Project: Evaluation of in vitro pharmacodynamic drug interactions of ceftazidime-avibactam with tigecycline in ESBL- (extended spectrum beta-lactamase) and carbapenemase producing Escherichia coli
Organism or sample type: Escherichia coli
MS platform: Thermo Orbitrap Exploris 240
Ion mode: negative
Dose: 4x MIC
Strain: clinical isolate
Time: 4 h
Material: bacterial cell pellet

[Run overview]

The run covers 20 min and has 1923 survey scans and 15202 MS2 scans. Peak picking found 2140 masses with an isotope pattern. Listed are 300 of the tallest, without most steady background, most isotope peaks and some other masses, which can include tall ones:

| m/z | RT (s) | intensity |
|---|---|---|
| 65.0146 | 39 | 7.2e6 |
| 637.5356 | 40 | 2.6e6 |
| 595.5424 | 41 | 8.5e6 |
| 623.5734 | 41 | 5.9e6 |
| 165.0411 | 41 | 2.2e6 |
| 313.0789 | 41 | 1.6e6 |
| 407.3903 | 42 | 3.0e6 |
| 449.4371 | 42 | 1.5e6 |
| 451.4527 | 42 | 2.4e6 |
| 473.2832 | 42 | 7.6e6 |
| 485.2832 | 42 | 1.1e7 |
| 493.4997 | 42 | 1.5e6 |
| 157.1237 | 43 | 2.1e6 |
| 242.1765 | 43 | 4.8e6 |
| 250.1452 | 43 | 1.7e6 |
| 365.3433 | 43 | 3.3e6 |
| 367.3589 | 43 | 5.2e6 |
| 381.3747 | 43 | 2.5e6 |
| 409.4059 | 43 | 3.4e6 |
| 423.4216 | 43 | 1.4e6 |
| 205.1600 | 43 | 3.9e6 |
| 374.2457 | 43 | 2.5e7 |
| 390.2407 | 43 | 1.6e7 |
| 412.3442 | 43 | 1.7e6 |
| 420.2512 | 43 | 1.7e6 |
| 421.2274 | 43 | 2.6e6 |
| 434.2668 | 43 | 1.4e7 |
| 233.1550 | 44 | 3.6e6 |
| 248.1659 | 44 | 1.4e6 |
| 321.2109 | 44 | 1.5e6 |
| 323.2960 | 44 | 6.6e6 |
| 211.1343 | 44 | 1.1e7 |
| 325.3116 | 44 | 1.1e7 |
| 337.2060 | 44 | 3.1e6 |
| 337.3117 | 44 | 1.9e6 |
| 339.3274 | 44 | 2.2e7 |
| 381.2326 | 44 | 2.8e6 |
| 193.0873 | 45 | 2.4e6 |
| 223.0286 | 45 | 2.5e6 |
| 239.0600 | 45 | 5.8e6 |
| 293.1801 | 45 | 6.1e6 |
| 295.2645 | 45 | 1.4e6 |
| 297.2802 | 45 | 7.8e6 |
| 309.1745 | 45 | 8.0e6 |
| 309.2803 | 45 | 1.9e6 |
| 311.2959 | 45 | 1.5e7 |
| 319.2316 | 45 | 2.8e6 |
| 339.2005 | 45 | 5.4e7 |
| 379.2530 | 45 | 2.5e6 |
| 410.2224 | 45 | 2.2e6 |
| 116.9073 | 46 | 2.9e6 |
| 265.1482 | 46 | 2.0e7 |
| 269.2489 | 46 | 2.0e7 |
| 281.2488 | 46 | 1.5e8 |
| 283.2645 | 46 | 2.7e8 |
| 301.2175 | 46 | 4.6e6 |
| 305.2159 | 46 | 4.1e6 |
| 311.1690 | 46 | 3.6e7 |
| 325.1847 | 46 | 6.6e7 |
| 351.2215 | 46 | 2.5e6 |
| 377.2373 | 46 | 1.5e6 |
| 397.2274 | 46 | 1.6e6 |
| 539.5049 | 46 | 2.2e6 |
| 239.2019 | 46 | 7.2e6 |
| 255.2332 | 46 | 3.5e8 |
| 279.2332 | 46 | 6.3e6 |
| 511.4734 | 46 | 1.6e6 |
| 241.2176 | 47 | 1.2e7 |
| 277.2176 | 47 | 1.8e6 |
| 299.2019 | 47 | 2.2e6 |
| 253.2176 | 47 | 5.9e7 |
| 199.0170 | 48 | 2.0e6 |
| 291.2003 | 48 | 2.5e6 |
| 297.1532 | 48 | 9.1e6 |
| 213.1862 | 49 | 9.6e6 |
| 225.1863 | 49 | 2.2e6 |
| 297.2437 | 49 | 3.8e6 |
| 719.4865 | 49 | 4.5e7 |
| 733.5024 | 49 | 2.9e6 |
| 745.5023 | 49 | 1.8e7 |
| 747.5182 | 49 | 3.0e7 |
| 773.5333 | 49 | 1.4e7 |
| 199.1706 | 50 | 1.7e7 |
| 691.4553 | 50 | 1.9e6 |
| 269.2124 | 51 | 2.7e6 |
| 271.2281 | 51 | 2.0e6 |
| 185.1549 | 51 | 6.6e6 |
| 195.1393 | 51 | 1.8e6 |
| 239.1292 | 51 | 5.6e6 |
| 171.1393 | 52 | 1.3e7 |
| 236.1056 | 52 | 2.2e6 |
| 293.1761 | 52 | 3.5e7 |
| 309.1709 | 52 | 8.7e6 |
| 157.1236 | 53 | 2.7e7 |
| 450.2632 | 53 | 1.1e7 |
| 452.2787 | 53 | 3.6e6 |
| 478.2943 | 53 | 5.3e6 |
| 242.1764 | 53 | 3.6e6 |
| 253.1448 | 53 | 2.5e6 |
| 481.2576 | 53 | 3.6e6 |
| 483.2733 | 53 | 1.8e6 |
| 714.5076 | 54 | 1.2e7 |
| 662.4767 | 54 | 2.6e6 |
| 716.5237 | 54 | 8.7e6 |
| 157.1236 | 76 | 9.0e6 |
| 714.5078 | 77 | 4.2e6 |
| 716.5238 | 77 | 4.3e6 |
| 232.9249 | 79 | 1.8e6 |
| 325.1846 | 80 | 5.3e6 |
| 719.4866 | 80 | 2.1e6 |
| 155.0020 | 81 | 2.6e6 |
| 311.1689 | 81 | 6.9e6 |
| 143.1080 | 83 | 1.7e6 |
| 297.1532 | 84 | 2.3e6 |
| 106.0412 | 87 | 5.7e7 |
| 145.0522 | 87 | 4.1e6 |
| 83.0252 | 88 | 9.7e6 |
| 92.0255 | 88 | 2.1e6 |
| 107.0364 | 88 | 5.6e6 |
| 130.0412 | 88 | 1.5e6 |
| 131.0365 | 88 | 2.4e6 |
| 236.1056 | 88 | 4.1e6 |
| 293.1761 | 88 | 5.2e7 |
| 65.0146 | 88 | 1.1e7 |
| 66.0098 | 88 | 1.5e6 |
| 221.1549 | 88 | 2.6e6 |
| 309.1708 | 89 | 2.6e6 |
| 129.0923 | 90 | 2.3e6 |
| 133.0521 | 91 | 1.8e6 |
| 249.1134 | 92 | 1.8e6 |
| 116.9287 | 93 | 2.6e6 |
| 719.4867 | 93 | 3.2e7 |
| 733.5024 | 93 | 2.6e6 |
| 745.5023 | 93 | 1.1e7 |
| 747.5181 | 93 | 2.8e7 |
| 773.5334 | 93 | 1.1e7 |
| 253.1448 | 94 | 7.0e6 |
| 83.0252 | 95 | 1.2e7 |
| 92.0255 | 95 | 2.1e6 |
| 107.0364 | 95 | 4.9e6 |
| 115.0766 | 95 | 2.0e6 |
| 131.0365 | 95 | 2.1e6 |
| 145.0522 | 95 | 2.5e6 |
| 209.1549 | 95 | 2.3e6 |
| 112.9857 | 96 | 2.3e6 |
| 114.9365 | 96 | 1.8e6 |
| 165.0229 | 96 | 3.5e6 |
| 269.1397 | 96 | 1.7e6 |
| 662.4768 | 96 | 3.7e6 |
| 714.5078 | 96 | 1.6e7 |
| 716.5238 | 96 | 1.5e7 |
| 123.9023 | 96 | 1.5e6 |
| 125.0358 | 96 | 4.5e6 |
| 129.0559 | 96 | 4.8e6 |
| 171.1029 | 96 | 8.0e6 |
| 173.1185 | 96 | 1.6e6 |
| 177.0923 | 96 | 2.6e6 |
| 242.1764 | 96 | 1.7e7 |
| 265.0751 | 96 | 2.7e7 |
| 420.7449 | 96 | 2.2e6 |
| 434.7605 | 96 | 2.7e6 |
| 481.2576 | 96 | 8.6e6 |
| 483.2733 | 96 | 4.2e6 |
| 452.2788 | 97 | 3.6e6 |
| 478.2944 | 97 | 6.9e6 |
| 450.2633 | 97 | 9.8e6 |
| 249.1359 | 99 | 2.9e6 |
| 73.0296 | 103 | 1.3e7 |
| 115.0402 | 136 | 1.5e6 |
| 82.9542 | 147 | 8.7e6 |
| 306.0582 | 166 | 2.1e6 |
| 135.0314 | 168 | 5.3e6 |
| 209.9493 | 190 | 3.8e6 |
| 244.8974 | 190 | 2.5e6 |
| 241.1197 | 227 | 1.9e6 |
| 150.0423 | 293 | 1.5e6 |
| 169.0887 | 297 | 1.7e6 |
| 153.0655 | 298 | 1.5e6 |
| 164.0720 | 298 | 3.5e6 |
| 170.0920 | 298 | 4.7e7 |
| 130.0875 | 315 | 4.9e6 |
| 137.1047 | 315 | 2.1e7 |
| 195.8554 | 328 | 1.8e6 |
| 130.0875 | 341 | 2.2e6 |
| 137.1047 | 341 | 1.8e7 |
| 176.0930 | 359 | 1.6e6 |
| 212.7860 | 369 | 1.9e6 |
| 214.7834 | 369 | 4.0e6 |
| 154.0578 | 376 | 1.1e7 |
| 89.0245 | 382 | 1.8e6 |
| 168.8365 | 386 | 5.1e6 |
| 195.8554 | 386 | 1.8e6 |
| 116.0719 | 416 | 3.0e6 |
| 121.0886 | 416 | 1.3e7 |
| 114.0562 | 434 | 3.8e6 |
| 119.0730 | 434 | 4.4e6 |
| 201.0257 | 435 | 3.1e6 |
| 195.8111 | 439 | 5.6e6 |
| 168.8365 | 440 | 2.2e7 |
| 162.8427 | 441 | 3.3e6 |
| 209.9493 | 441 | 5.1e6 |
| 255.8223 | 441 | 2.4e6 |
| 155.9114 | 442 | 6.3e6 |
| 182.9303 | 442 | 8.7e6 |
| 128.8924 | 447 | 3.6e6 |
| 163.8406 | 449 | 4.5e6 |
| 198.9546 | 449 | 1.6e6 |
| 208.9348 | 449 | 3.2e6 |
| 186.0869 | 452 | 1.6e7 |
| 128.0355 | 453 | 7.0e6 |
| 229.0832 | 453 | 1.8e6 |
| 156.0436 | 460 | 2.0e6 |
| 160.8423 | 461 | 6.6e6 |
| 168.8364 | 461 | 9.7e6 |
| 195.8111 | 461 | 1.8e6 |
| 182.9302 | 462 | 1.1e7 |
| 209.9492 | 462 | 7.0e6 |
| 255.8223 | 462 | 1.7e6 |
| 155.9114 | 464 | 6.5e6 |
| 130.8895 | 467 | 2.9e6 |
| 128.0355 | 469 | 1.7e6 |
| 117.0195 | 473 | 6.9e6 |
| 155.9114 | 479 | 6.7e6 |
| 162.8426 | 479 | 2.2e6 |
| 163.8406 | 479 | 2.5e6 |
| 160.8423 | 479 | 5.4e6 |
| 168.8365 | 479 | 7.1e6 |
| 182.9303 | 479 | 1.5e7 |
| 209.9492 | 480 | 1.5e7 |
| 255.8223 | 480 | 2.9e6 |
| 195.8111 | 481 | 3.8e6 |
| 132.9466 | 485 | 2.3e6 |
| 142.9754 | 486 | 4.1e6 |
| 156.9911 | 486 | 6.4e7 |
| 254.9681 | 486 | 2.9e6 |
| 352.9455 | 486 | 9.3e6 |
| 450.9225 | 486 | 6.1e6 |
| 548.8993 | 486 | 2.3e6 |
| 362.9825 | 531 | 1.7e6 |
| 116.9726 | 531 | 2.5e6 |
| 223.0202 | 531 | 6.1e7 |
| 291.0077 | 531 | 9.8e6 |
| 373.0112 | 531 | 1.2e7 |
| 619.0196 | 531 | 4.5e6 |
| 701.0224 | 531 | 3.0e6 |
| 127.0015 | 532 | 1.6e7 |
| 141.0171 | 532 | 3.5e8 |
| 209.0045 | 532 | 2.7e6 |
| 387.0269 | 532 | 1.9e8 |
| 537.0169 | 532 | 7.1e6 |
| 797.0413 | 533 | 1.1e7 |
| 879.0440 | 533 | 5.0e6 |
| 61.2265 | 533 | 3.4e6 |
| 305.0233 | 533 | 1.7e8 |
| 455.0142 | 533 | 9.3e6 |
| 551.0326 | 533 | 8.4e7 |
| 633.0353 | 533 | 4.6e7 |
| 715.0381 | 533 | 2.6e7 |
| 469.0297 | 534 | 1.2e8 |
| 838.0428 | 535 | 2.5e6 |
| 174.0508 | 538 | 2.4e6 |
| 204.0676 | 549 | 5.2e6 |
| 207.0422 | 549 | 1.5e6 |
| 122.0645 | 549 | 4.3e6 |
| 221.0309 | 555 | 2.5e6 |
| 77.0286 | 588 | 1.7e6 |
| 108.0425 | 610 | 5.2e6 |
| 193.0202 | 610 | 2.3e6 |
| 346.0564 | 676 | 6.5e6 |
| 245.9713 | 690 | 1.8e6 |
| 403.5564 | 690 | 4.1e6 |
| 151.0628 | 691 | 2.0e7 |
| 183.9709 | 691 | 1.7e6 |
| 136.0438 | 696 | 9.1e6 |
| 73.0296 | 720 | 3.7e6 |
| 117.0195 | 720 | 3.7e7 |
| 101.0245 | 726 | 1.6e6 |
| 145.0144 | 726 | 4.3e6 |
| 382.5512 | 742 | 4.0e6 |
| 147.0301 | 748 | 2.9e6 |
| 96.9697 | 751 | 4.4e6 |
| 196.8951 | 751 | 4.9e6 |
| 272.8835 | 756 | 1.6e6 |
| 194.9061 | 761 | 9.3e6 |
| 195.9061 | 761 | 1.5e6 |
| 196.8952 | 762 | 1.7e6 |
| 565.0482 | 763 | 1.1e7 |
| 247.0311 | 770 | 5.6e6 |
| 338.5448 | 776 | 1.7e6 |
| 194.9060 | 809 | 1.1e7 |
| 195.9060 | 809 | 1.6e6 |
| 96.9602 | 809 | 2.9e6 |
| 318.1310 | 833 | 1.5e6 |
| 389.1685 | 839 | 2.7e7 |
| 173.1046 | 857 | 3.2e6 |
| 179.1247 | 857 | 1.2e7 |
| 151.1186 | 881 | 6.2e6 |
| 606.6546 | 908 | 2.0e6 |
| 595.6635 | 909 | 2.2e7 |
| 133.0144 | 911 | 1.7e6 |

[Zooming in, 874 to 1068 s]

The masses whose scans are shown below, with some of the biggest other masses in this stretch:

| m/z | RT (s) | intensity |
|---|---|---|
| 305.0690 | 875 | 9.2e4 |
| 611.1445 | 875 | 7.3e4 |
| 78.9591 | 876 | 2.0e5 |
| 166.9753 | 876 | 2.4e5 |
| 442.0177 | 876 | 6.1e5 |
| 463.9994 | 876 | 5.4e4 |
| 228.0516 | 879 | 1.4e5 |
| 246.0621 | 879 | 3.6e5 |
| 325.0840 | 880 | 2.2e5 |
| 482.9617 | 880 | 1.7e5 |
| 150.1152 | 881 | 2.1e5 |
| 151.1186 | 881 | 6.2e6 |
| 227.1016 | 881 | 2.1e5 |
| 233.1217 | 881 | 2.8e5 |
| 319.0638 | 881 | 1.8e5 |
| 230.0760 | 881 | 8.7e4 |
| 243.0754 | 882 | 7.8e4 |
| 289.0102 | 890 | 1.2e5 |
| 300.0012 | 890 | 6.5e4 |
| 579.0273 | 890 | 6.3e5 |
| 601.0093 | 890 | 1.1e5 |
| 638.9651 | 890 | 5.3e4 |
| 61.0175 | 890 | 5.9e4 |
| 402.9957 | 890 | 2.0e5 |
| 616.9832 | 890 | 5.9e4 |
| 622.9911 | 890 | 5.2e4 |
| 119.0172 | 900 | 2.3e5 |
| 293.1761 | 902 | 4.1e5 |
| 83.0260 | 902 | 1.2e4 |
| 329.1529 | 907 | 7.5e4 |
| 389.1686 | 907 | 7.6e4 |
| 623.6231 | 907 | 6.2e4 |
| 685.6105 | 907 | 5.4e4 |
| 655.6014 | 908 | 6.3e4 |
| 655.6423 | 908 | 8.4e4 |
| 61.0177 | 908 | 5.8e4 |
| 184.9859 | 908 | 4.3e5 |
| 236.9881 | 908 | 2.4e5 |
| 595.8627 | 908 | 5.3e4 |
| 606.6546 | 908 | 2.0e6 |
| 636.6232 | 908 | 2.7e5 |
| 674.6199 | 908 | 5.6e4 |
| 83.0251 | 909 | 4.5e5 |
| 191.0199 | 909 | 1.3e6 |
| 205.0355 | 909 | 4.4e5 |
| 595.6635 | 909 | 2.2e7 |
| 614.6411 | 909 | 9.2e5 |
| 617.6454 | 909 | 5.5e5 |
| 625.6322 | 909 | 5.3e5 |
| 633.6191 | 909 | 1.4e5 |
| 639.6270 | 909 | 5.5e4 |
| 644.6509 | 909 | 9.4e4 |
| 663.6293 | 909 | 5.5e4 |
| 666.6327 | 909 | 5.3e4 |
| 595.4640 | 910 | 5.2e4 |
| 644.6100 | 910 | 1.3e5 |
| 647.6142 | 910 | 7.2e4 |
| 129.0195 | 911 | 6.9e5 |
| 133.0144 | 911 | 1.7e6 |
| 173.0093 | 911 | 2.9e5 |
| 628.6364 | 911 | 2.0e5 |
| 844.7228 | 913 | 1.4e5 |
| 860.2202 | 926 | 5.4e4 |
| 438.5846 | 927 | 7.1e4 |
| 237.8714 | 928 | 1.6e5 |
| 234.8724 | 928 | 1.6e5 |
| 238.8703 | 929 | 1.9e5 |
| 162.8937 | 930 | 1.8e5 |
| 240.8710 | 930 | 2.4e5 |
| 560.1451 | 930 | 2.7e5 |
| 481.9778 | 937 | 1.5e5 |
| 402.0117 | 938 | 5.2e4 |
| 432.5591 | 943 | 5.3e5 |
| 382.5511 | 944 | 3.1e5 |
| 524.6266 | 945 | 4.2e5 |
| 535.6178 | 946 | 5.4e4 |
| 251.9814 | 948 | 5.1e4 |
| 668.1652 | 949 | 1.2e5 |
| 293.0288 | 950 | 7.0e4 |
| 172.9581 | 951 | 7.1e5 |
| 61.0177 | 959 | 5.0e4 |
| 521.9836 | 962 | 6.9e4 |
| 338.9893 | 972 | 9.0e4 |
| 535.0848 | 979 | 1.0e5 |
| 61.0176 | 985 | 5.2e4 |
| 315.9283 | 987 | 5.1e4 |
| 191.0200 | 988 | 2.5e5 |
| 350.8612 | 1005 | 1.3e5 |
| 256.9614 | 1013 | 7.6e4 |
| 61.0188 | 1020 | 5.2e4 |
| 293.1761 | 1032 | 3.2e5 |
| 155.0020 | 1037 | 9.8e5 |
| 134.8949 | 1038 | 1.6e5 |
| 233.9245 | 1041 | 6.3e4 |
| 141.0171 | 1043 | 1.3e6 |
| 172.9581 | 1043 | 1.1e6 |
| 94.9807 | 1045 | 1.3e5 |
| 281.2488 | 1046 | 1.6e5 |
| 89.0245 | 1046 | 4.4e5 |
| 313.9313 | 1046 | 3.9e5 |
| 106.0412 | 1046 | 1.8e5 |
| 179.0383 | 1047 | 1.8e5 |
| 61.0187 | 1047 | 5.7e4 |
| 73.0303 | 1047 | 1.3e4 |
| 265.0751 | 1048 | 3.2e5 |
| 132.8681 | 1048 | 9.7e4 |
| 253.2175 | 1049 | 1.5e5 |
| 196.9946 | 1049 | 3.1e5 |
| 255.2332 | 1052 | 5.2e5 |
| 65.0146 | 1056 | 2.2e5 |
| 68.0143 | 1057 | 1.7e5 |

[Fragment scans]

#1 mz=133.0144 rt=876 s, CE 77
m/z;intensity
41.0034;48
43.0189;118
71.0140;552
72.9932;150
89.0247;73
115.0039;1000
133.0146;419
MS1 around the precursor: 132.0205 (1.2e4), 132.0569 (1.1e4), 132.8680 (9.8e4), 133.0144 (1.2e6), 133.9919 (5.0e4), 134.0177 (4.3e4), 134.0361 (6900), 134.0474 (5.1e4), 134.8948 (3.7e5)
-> [M-H]- of Malic acid (C4H6O5); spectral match. O=C(O)CC(O)C(=O)O.
Annotated peaks:
- m/z 133.0146 precursor
- m/z 115.0039 C4H3O4- (loss of H2O)
- m/z 89.0247 C3H5O3- (loss of CO2)
- m/z 72.9932 C2HO3- (loss of C2H4O2)
- m/z 71.0140 C3H3O2- (loss of CH2O3)
- m/z 43.0189 C2H3O- (loss of C2H2O4)
- m/z 41.0034 C2HO- (loss of C2H4O4)

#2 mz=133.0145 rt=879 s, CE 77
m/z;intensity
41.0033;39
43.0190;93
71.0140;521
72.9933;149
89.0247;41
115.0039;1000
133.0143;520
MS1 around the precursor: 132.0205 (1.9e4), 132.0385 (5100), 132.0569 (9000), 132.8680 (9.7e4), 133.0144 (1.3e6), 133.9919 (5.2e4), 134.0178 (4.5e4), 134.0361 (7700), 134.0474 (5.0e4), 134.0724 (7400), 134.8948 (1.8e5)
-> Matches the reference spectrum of Malic acid. Formula C4H6O5, ion [M-H]-, structure O=C(O)CC(O)C(=O)O. Compound class: Organic acids and derivatives > Hydroxy acids and derivatives.
Annotated peaks:
- m/z 133.0143 precursor
- m/z 115.0039 C4H3O4- (loss of H2O)
- m/z 89.0247 C3H5O3- (loss of CO2)
- m/z 72.9933 C2HO3- (loss of C2H4O2)
- m/z 71.0140 C3H3O2- (loss of CH2O3)
- m/z 43.0190 C2H3O- (loss of C2H2O4)
- m/z 41.0033 C2HO- (loss of C2H4O4)

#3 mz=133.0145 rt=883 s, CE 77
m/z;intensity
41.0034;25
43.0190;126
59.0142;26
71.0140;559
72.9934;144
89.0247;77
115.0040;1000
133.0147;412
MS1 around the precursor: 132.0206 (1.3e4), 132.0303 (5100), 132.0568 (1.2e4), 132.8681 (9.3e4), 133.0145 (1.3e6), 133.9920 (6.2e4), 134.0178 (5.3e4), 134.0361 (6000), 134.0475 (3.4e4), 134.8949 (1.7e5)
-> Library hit: Malic acid; C4H6O5; [M-H]-; O=C(O)CC(O)C(=O)O. Class: Organic acids and derivatives > Hydroxy acids and derivatives.
Annotated peaks:
- m/z 133.0147 precursor
- m/z 115.0040 C4H3O4- (loss of H2O)
- m/z 89.0247 C3H5O3- (loss of CO2)
- m/z 72.9934 C2HO3- (loss of C2H4O2)
- m/z 71.0140 C3H3O2- (loss of CH2O3)
- m/z 59.0142 C2H3O2- acetate or sugar cross-ring ion
- m/z 43.0190 C2H3O- (loss of C2H2O4)
- m/z 41.0034 C2HO- (loss of C2H4O4)

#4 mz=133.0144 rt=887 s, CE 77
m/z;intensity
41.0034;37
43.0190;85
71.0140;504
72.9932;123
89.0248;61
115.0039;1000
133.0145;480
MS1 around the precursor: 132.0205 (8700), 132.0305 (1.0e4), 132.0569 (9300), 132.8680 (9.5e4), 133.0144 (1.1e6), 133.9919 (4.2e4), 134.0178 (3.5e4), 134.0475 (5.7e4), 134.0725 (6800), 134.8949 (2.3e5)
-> [M-H]- of Malic acid (C4H6O5); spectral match. O=C(O)CC(O)C(=O)O No standard was run, so an isomer is possible. (Hydroxy acids and derivatives).
Annotated peaks:
- m/z 133.0145 precursor
- m/z 115.0039 C4H3O4- (loss of H2O)
- m/z 89.0248 C3H5O3- (loss of CO2)
- m/z 72.9932 C2HO3- (loss of C2H4O2)
- m/z 71.0140 C3H3O2- (loss of CH2O3)
- m/z 43.0190 C2H3O- (loss of C2H2O4)
- m/z 41.0034 C2HO- (loss of C2H4O4)

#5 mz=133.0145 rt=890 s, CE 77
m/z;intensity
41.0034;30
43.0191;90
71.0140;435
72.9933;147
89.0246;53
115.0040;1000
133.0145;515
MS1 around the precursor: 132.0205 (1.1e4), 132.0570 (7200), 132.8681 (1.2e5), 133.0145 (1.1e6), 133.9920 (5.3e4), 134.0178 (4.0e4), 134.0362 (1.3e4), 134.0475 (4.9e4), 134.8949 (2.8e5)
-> [M-H]-, C4H6O5, O=C(O)CC(O)C(=O)O, Malic acid [level 2] Stereochemistry is not determined. Belongs to Hydroxy acids and derivatives.
Annotated peaks:
- m/z 133.0145 precursor
- m/z 115.0040 C4H3O4- (loss of H2O)
- m/z 89.0246 C3H5O3- (loss of CO2)
- m/z 72.9933 C2HO3- (loss of C2H4O2)
- m/z 71.0140 C3H3O2- (loss of CH2O3)
- m/z 43.0191 C2H3O- (loss of C2H2O4)
- m/z 41.0034 C2HO- (loss of C2H4O4)

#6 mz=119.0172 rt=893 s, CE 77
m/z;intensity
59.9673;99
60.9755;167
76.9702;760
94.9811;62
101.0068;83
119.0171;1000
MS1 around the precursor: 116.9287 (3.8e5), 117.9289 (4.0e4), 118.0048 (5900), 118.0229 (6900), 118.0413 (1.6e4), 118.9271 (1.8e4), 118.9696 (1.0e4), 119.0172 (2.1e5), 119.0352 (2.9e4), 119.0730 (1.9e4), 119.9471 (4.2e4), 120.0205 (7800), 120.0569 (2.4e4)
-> Best ion formula, uncertain: C4H7O2S-. Likely class: Sulfonyls.
Annotated peaks:
- m/z 119.0171 precursor
- m/z 101.0068 C4H5OS- (loss of H2O)
- m/z 76.9702 CHO2S- (loss of C3H6)
- m/z 60.9755 CHOS- (loss of C3H6O)

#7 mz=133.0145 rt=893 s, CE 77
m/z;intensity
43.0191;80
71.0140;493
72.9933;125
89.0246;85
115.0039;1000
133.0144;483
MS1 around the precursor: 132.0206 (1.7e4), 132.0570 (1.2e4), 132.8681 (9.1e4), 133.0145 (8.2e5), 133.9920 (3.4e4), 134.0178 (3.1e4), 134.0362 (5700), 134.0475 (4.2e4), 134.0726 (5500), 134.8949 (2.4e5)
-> [M-H]- of Malic acid (C4H6O5); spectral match. O=C(O)CC(O)C(=O)O. Class: Organic acids and derivatives > Hydroxy acids and derivatives.
Annotated peaks:
- m/z 133.0144 precursor
- m/z 115.0039 C4H3O4- (loss of H2O)
- m/z 89.0246 C3H5O3- (loss of CO2)
- m/z 72.9933 C2HO3- (loss of C2H4O2)
- m/z 71.0140 C3H3O2- (loss of CH2O3)
- m/z 43.0191 C2H3O- (loss of C2H2O4)

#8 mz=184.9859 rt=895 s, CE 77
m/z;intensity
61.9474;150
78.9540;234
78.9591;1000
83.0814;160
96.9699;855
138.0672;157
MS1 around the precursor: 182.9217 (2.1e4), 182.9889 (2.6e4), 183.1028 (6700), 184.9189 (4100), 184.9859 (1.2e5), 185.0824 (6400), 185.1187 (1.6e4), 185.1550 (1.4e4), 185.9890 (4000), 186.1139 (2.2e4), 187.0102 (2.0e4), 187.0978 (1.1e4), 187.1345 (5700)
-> Likely formula C3H7O7P ([M-H]-, ion C3H6O7P-).
Chance of each structure for C3H7O7P [M-H]-:
- 3-phosphoglyceric acid, O=C(O)C(O)COP(=O)(O)O, p=11%
- 2-phosphoglyceric acid, O=C(O)C(CO)OP(=O)(O)O, p=11%
- something else, p=78%
Annotated peaks:
- m/z 96.9699 H2O4P- (loss of C3H4O3)
- m/z 78.9591 O3P-

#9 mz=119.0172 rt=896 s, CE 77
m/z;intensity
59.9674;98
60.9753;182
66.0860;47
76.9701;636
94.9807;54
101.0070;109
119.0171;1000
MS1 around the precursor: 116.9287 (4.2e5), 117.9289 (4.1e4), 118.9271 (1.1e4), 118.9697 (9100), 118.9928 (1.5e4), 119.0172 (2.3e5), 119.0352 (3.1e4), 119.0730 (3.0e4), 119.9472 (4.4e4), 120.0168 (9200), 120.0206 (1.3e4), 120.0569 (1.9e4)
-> Best ion formula, uncertain: C4H7O2S-. Likely class: Sulfonyls.
Annotated peaks:
- m/z 119.0171 precursor
- m/z 101.0070 C4H5OS- (loss of H2O)
- m/z 76.9701 CHO2S- (loss of C3H6)
- m/z 60.9753 CHOS- (loss of C3H6O)

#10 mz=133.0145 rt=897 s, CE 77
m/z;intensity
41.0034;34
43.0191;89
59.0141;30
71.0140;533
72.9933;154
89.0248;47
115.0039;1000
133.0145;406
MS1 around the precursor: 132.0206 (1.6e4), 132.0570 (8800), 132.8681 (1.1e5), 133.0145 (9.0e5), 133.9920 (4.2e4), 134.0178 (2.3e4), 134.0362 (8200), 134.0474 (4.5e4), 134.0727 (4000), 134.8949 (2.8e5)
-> Malic acid, C4H6O5, [M-H]-, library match (level 2). SMILES O=C(O)CC(O)C(=O)O Isomers are not excluded. Class: Organic acids and derivatives / Hydroxy acids and derivatives.
Annotated peaks:
- m/z 133.0145 precursor
- m/z 115.0039 C4H3O4- (loss of H2O)
- m/z 89.0248 C3H5O3- (loss of CO2)
- m/z 72.9933 C2HO3- (loss of C2H4O2)
- m/z 71.0140 C3H3O2- (loss of CH2O3)
- m/z 59.0141 C2H3O2- acetate or sugar cross-ring ion
- m/z 43.0191 C2H3O- (loss of C2H2O4)
- m/z 41.0034 C2HO- (loss of C2H4O4)

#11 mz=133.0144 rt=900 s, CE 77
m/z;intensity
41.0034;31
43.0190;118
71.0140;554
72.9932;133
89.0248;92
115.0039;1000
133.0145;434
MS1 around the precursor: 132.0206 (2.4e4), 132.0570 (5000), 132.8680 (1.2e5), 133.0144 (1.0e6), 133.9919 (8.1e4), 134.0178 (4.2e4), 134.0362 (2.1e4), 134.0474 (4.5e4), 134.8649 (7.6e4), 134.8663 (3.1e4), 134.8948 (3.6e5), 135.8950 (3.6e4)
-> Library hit: Malic acid; C4H6O5; [M-H]-; O=C(O)CC(O)C(=O)O.
Annotated peaks:
- m/z 133.0145 precursor
- m/z 115.0039 C4H3O4- (loss of H2O)
- m/z 89.0248 C3H5O3- (loss of CO2)
- m/z 72.9932 C2HO3- (loss of C2H4O2)
- m/z 71.0140 C3H3O2- (loss of CH2O3)
- m/z 43.0190 C2H3O- (loss of C2H2O4)
- m/z 41.0034 C2HO- (loss of C2H4O4)

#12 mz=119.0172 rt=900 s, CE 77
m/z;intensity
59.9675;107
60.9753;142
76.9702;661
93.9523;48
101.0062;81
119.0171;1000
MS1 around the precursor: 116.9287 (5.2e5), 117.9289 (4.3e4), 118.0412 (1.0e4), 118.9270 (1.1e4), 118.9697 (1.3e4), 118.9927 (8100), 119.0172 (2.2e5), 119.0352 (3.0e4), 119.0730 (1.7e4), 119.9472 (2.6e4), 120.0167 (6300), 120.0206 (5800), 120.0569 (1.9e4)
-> Best ion formula, uncertain: C4H7O2S-.
Annotated peaks:
- m/z 119.0171 precursor
- m/z 101.0062 C4H5OS- (loss of H2O)
- m/z 76.9702 CHO2S- (loss of C3H6)
- m/z 60.9753 CHOS- (loss of C3H6O)

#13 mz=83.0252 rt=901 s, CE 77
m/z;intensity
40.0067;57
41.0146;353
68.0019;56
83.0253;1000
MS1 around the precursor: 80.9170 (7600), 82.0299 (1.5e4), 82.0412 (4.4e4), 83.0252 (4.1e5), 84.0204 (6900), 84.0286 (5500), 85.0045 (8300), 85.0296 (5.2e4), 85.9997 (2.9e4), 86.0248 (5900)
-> Likely formula C3H4N2O ([M-H]-, ion C3H3N2O-).
Chance of each structure for C3H4N2O [M-H]-:
- N-cyanoacetamide, CC(=O)NC#N, p=43%
- something else, p=57%
Annotated peaks:
- m/z 83.0253 precursor
- m/z 68.0019 C2N2O-•

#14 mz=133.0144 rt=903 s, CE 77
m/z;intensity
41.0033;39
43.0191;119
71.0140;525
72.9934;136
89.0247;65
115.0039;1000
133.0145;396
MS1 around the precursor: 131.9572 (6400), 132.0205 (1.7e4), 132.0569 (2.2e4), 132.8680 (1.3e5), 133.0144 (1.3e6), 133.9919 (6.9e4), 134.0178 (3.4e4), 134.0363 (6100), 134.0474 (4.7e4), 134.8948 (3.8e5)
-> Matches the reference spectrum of Malic acid. Formula C4H6O5, ion [M-H]-, structure O=C(O)CC(O)C(=O)O. Belongs to Organic acids and derivatives / Hydroxy acids and derivatives.
Annotated peaks:
- m/z 133.0145 precursor
- m/z 115.0039 C4H3O4- (loss of H2O)
- m/z 89.0247 C3H5O3- (loss of CO2)
- m/z 72.9934 C2HO3- (loss of C2H4O2)
- m/z 71.0140 C3H3O2- (loss of CH2O3)
- m/z 43.0191 C2H3O- (loss of C2H2O4)
- m/z 41.0033 C2HO- (loss of C2H4O4)

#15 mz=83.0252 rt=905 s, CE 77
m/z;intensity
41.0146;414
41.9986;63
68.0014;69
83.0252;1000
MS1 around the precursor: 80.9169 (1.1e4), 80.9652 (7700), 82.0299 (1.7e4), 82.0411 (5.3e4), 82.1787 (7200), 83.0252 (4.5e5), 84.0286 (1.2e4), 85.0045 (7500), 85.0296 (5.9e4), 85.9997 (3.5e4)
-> Likely formula C3H4N2O ([M-H]-, ion C3H3N2O-).
Chance of each structure for C3H4N2O [M-H]-:
- N-cyanoacetamide, CC(=O)NC#N, p=37%
- something else, p=63%
Annotated peaks:
- m/z 83.0252 precursor
- m/z 68.0014 C2N2O-•
- m/z 41.9986 CNO- (loss of C2H3N)

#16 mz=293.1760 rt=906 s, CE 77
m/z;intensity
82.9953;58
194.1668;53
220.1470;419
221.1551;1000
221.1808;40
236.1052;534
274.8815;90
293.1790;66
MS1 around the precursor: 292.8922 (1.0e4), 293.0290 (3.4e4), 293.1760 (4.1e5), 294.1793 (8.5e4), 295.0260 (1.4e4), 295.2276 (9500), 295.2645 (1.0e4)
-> Level 4: C17H25O4-.
Annotated peaks:
- m/z 293.1790 precursor
- m/z 236.1052 C13H16O4-•
- m/z 221.1551 C14H21O2- (loss of C3H4O2)
- m/z 220.1470 C14H20O2-•

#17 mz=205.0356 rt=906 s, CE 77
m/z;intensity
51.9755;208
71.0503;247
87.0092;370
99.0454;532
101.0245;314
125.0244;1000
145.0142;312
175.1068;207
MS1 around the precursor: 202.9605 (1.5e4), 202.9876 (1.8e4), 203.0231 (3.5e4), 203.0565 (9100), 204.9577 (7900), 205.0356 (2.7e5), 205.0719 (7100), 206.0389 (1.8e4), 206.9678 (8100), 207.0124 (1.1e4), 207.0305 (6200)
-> The ion is C7H9O7-. Likely class: Carboxylic acids and derivatives.
Annotated peaks:
- m/z 145.0142 C5H5O5- (loss of C2H4O2)
- m/z 125.0244 C6H5O3- (loss of CH4O4)
- m/z 101.0245 C4H5O3-
- m/z 99.0454 C5H7O2-
- m/z 87.0092 C3H3O3-
- m/z 71.0503 C4H7O-

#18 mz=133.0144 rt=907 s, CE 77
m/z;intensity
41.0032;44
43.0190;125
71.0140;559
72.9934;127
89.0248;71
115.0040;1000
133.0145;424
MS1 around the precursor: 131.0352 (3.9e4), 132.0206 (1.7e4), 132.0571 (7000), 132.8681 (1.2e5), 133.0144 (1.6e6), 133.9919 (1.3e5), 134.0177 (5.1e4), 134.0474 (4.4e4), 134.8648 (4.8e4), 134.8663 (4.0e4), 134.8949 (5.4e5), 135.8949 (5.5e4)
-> C4H6O5, seen as [M-H]-. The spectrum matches Malic acid, O=C(O)CC(O)C(=O)O (MSI level 2). A positional isomer or stereoisomer could give the same spectrum.
Annotated peaks:
- m/z 133.0145 precursor
- m/z 115.0040 C4H3O4- (loss of H2O)
- m/z 89.0248 C3H5O3- (loss of CO2)
- m/z 72.9934 C2HO3- (loss of C2H4O2)
- m/z 71.0140 C3H3O2- (loss of CH2O3)
- m/z 43.0190 C2H3O- (loss of C2H2O4)
- m/z 41.0032 C2HO- (loss of C2H4O4)

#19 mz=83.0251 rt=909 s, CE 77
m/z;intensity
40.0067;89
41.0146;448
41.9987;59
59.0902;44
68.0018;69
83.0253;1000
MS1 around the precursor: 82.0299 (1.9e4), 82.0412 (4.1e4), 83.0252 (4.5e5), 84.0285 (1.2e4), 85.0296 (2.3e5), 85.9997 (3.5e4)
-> Likely formula C3H4N2O ([M-H]-, ion C3H3N2O-).
Chance of each structure for C3H4N2O [M-H]-:
- N-cyanoacetamide, CC(=O)NC#N, p=43%
- something else, p=57%
Annotated peaks:
- m/z 83.0253 precursor
- m/z 68.0018 C2N2O-•
- m/z 41.9987 CNO- (loss of C2H3N)

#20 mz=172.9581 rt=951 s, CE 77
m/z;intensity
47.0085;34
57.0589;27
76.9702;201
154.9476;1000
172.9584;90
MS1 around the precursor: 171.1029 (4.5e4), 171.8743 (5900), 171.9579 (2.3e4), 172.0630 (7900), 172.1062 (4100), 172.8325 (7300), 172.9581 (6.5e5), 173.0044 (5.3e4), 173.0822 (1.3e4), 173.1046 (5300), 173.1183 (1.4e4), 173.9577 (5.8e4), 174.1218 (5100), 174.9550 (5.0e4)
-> Best ion formula, uncertain: C2H5O5S2-. Another ion of the same compound would help confirm this.
Annotated peaks:
- m/z 172.9584 precursor
- m/z 154.9476 C2H3O4S2- (loss of H2O)
- m/z 76.9702 CHO2S- (loss of CH4O3S)

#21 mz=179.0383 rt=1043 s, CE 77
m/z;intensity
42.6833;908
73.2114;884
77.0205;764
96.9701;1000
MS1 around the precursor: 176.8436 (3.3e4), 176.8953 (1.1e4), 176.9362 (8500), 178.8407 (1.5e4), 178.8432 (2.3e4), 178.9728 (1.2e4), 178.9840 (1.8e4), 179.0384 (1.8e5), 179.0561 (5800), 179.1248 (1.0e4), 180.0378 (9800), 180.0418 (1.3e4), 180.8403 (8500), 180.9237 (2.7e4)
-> Best ion formula, uncertain: C6H11O4S-. This scan alone may not settle the call. Some main peaks are unassigned, so the spectrum may be mixed.

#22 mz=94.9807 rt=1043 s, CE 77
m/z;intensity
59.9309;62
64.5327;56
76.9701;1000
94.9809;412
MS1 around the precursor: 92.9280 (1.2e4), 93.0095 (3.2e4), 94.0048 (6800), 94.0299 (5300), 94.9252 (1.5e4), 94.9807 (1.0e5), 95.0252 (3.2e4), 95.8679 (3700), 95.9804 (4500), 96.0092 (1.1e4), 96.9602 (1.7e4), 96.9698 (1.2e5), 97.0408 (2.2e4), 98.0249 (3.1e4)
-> Likely formula CH4O3S ([M-H]-, ion CH3O3S-). This scan alone may not settle the call.
Chance of each structure for CH4O3S [M-H]-:
- Methanesulfonic acid, CS(=O)(=O)O, p=29%
- C=S(=O)(O)O, p=5%
- hydroxymethanesulfinic acid, O=S(O)CO, p=3%
- something else, p=63%
Annotated peaks:
- m/z 94.9809 precursor
- m/z 76.9701 CHO2S- (loss of H2O)

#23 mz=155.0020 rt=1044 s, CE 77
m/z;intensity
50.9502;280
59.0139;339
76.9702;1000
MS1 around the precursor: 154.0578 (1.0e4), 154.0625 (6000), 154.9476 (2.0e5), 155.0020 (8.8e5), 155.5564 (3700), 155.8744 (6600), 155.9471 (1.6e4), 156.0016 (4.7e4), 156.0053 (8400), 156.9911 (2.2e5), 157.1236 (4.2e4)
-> Likely inorganic or metal-containing ion.

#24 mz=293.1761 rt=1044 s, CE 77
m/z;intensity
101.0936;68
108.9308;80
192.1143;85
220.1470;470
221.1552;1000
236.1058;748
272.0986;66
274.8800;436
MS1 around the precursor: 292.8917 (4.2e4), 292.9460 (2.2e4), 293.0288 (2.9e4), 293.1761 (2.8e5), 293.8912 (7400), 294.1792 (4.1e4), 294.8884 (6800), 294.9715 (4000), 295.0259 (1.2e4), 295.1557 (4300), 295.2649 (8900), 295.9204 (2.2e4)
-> Candidate ion formulas, none certain: C17H25O4-, score 0.86. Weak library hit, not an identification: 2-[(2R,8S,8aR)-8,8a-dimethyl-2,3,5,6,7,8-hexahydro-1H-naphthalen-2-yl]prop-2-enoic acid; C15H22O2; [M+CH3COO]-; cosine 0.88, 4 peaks.

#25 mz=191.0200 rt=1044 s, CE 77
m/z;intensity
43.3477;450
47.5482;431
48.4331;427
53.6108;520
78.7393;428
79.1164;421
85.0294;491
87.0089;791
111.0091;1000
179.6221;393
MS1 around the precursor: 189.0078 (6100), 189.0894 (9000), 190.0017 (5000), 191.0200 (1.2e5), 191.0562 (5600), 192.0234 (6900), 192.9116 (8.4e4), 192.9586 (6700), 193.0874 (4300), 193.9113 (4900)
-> Likely Citric acid, O=C(O)CC(O)(CC(=O)O)C(=O)O or a close isomer (C6H8O7, [M-H]-). Some main peaks are unassigned, so the spectrum may be mixed.

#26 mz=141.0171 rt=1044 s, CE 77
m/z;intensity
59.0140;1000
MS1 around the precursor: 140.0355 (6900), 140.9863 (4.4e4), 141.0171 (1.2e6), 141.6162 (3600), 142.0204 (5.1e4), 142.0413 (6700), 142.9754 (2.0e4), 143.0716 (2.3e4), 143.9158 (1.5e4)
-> Best ion formula, uncertain: C4H6NaO4-. Another ion of the same compound would help confirm this.
Annotated peaks:
- m/z 59.0140 C2H3O2- (loss of C2H3NaO2)

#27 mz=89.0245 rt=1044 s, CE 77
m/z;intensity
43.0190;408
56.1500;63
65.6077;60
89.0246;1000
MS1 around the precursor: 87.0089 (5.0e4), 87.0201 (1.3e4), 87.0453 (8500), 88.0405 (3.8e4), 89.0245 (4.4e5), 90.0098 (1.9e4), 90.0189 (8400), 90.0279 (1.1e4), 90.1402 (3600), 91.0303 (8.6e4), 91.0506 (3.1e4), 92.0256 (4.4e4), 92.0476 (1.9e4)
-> The ion is C3H5O3-. This scan alone may not settle the call.
Annotated peaks:
- m/z 89.0246 precursor
- m/z 43.0190 C2H3O- (loss of CH2O2)

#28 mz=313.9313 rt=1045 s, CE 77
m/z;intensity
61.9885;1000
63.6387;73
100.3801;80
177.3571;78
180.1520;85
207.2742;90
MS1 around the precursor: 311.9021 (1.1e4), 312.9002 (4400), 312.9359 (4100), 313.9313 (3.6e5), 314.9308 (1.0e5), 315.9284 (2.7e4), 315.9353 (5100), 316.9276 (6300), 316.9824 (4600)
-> Likely inorganic or metal-containing ion. This scan alone may not settle the call.

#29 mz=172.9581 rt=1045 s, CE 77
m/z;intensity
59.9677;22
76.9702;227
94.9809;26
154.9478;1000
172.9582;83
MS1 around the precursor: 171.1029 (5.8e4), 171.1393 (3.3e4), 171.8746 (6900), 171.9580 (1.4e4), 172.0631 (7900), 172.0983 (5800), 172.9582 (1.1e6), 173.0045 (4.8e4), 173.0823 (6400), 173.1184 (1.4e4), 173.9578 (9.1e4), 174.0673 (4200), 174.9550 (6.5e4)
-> Best ion formula, uncertain: C2H5O5S2-. Another ion of the same compound would help confirm this.
Annotated peaks:
- m/z 172.9582 precursor
- m/z 154.9478 C2H3O4S2- (loss of H2O)
- m/z 76.9702 CHO2S- (loss of CH4O3S)

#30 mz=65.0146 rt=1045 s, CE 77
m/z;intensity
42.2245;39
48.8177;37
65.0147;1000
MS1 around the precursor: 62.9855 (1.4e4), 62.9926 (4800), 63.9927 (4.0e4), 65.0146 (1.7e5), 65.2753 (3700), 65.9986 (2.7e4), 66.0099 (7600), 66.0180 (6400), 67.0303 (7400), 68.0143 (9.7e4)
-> Best ion formula, uncertain: C3HN2-. This scan alone may not settle the call.

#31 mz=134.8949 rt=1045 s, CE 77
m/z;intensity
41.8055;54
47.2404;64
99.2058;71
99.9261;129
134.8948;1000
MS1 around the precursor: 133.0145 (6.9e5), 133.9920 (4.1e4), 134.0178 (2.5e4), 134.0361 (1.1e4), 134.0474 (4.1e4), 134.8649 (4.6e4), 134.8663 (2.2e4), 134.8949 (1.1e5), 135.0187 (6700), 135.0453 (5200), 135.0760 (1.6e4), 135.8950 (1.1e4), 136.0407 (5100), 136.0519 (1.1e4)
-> Likely inorganic or metal-containing ion. This scan alone may not settle the call.

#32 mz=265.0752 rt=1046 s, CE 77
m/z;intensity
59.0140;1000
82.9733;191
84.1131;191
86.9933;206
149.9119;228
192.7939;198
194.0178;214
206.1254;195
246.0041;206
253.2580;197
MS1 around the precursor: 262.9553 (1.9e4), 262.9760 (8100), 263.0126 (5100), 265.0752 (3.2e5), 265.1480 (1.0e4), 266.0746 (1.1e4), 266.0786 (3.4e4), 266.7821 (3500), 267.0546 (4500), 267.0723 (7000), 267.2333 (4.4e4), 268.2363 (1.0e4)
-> Best ion formula, uncertain: C10H17O6S-. This scan alone may not settle the call. Some main peaks are unassigned, so the spectrum may be mixed.

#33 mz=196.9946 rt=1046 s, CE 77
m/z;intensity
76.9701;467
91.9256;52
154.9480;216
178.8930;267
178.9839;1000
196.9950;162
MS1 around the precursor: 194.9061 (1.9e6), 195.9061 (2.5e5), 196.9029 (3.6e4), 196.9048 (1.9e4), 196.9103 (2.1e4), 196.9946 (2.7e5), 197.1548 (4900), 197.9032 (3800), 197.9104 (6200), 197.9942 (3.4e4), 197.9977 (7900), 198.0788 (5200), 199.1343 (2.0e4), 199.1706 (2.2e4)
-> Likely inorganic or metal-containing ion.

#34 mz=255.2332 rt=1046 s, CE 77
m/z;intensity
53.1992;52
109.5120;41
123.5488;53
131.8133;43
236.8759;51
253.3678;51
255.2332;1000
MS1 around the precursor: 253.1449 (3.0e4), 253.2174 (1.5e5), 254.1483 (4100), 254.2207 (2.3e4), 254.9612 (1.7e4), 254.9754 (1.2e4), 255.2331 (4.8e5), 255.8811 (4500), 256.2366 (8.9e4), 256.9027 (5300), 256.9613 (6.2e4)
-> Best ion formula, uncertain: C16H31O2-. This scan alone may not settle the call.

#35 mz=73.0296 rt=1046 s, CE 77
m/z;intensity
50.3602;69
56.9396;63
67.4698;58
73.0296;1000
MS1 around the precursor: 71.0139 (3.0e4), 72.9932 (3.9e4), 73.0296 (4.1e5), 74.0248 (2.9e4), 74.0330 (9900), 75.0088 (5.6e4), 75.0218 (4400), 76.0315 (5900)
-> Best ion formula, uncertain: C3H5O2-. This scan alone may not settle the call.

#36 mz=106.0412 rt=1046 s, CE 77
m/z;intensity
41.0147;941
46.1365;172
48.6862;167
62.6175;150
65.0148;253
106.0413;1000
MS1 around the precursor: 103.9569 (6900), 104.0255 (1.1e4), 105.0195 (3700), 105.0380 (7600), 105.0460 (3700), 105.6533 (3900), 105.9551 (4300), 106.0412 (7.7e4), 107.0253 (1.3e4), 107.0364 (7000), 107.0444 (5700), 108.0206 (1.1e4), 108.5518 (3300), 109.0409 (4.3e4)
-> Likely formula C5H5N3 ([M-H]-, ion C5H4N3-).
Chance of each structure for C5H5N3 [M-H]-:
- 5-ethynyl-1H-imidazol-2-amine, C#Cc1cnc(N)[nH]1, p=10%
- CC(CC#N)=NC#N (in silico), p=4%
- something else, p=86%
Annotated peaks:
- m/z 106.0413 precursor
- m/z 65.0148 C3HN2- (loss of C2H3N)

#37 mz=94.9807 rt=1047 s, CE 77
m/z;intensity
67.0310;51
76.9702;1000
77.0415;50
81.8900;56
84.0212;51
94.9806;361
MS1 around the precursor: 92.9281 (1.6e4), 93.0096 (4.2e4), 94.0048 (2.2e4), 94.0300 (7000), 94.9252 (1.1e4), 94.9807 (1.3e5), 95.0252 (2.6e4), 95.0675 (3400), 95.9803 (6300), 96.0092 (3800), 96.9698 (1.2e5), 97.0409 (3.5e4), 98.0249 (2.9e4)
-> The ion is CH3O3S-. This scan alone may not settle the call.
Chance of each structure for CH4O3S [M-H]-:
- Methanesulfonic acid, CS(=O)(=O)O, p=22%
- C=S(=O)(O)O, p=5%
- hydroxymethanesulfinic acid, O=S(O)CO, p=3%
- something else, p=70%
Annotated peaks:
- m/z 94.9806 precursor
- m/z 76.9702 CHO2S- (loss of H2O)

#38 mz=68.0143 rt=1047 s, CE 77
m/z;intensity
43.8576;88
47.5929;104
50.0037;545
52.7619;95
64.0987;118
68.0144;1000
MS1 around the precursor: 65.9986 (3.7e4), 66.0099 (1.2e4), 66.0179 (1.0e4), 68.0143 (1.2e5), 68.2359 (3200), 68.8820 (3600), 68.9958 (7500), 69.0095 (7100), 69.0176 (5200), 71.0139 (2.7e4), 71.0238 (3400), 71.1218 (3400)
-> Likely formula C3H3NO ([M-H]-, ion C3H2NO-). This scan alone may not settle the call.
Chance of each structure for C3H3NO [M-H]-:
- 2-aminocycloprop-2-en-1-one, Nc1cc1=O, p=12%
- Propiolamide, C#CC(N)=O, p=7%
- 3-oxopropanenitrile, N#CCC=O, p=4%
- Acetyl cyanide, CC(=O)C#N, p=3%
- something else, p=74%
Annotated peaks:
- m/z 68.0144 precursor
- m/z 50.0037 C3N- (loss of H2O)

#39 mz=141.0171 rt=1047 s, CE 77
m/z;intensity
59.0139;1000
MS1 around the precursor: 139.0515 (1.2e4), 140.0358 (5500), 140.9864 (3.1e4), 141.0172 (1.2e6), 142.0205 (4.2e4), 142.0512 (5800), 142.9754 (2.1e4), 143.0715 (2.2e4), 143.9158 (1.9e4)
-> Best ion formula, uncertain: C4H6NaO4-. Another ion of the same compound would help confirm this.
Annotated peaks:
- m/z 59.0139 C2H3O2- (loss of C2H3NaO2)

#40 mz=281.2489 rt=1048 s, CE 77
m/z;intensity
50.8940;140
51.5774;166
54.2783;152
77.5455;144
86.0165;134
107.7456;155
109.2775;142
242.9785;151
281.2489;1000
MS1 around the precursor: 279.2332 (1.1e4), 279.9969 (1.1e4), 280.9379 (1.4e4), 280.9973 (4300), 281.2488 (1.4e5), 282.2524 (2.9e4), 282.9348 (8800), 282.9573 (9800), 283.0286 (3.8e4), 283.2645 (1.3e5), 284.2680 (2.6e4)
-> The ion is C18H33O2-. This scan alone may not settle the call.

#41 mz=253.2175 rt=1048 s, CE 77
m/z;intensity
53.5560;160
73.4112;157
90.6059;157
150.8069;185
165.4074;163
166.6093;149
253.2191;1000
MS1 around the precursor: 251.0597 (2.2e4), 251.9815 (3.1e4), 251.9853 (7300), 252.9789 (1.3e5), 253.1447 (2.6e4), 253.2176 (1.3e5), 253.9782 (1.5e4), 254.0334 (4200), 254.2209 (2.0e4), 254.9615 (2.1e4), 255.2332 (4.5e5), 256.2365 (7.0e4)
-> The ion is C16H29O2-. This scan alone may not settle the call. The spectrum may be mixed.

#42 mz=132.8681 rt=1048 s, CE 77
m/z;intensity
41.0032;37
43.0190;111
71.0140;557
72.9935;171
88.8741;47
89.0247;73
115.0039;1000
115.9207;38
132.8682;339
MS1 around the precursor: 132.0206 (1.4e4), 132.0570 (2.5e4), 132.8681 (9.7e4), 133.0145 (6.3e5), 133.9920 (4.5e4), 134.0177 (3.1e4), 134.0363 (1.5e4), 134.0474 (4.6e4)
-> Unassigned. The spectrum may be mixed.

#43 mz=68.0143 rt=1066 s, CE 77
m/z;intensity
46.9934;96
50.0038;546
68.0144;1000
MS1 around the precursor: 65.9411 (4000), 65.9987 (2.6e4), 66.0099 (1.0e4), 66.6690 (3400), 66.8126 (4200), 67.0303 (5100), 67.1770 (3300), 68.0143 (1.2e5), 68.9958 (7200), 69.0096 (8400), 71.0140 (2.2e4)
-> Likely formula C3H3NO ([M-H]-, ion C3H2NO-).
Annotated peaks:
- m/z 68.0144 precursor
- m/z 50.0038 C3N- (loss of H2O)

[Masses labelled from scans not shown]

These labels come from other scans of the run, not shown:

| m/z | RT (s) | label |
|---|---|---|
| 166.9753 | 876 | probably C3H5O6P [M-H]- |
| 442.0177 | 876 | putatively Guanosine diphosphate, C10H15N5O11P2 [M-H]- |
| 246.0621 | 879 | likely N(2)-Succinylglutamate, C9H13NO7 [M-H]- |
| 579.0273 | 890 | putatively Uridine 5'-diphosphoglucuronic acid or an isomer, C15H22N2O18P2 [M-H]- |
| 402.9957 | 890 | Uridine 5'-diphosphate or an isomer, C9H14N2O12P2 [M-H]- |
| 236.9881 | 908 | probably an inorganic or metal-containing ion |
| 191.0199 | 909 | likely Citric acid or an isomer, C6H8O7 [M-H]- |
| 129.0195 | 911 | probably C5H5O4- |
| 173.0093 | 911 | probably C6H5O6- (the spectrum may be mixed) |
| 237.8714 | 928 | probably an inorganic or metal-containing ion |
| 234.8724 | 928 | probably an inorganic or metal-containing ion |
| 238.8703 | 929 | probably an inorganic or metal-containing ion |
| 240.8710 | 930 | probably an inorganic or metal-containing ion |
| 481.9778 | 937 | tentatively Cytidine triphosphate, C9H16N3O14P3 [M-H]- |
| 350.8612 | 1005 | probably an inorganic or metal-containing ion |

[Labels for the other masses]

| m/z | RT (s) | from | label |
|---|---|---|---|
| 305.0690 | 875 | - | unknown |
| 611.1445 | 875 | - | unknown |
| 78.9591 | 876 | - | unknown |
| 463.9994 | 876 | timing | probably [M+Na-2H]- of the molecule that gives 442.0177 (putatively Guanosine diphosphate) |
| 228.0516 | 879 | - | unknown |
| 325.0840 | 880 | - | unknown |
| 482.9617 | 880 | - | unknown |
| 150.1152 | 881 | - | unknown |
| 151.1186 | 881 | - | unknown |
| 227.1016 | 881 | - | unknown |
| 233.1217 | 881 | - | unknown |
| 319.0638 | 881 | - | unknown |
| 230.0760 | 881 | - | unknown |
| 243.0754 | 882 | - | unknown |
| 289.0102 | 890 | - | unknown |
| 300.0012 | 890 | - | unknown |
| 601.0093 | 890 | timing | probably [M+Na-2H]- of the molecule that gives 579.0273 (putatively Uridine 5'-diphosphoglucuronic acid or an isomer) |
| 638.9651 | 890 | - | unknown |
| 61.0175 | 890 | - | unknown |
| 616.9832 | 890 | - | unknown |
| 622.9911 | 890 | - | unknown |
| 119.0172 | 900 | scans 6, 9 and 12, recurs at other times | tentatively C4H7O2S- (perhaps background, or a peak's tail) |
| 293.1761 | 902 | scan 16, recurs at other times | C17H25O4- (perhaps background, or a peak's tail) |
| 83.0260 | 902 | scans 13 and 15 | probably C3H4N2O [M-H]- |
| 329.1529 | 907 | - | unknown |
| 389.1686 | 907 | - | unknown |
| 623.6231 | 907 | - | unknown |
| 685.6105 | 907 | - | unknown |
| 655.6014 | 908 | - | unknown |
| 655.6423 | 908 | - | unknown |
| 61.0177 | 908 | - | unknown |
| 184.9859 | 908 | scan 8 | probably C3H7O7P [M-H]- |
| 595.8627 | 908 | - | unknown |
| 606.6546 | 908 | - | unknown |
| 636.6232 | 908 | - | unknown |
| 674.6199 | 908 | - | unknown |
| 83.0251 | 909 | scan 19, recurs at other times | probably C3H4N2O [M-H]- (perhaps background, or a peak's tail) |
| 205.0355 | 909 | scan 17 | C7H9O7- |
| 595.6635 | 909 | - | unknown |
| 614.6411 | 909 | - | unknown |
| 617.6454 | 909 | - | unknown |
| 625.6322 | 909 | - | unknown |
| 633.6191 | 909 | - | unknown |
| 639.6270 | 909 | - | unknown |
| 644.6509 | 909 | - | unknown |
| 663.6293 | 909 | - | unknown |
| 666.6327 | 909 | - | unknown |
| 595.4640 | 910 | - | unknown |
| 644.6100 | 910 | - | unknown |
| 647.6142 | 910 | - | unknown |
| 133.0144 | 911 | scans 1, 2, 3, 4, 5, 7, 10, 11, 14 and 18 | putatively Malic acid, C4H6O5 [M-H]- |
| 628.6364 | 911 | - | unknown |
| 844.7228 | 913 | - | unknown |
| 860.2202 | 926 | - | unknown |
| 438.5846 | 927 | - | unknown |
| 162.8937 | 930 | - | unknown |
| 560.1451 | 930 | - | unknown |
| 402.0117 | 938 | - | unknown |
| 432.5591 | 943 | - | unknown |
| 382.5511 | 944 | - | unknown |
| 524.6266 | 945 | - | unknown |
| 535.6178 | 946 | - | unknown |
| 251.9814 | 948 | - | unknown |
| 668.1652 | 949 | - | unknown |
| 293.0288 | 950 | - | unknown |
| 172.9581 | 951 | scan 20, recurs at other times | tentatively C2H5O5S2- (perhaps background, or a peak's tail) |
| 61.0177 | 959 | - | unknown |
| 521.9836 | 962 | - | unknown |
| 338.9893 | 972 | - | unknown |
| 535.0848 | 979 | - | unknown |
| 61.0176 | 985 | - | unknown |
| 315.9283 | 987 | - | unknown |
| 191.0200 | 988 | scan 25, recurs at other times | likely Citric acid or an isomer, C6H8O7 [M-H]- (the spectrum may be mixed) (perhaps background, or a peak's tail) |
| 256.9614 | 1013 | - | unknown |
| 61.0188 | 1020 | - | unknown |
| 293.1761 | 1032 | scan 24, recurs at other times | unknown (perhaps background, or a peak's tail) |
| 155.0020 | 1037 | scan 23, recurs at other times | probably an inorganic or metal-containing ion (perhaps background, or a peak's tail) |
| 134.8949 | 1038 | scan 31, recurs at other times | probably an inorganic or metal-containing ion (perhaps background, or a peak's tail) |
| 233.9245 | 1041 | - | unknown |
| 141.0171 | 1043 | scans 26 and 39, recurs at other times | tentatively C4H6NaO4- (perhaps background, or a peak's tail) |
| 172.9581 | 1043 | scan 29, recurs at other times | tentatively C2H5O5S2- (perhaps background, or a peak's tail) |
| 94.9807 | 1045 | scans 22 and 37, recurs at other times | probably CH4O3S [M-H]- (perhaps background, or a peak's tail) |
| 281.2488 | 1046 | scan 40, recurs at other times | probably C18H33O2- (perhaps background, or a peak's tail) |
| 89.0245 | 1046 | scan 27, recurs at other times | probably C3H5O3- (perhaps background, or a peak's tail) |
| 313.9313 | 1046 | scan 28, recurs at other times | probably an inorganic or metal-containing ion (perhaps background, or a peak's tail) |
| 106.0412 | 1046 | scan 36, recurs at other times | probably C5H5N3 [M-H]- (perhaps background, or a peak's tail) |
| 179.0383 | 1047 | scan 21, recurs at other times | tentatively C6H11O4S- (the spectrum may be mixed) (perhaps background, or a peak's tail) |
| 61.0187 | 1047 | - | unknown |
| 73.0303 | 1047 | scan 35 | tentatively C3H5O2- |
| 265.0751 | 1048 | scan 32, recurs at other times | tentatively C10H17O6S- (the spectrum may be mixed) (perhaps background, or a peak's tail) |
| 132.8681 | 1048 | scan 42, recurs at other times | unknown (perhaps background, or a peak's tail) |
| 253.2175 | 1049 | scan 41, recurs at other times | probably C16H29O2- (the spectrum may be mixed) (perhaps background, or a peak's tail) |
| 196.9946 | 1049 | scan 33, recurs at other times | probably an inorganic or metal-containing ion (perhaps background, or a peak's tail) |
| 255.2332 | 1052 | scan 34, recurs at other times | tentatively C16H31O2- (perhaps background, or a peak's tail) |
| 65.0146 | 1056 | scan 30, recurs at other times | tentatively C3HN2- (perhaps background, or a peak's tail) |
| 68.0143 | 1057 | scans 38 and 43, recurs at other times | probably C3H3NO [M-H]- (perhaps background, or a peak's tail) |

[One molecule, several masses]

- At 876 s, 2 masses probably come from one molecule, putatively Guanosine diphosphate (C10H15N5O11P2): 442.0177 [M-H]- and 463.9994 [M+Na-2H]-.
- At 890 s, 2 masses probably come from one molecule, putatively Uridine 5'-diphosphoglucuronic acid or an isomer (C15H22N2O18P2): 579.0273 [M-H]- and 601.0093 [M+Na-2H]-.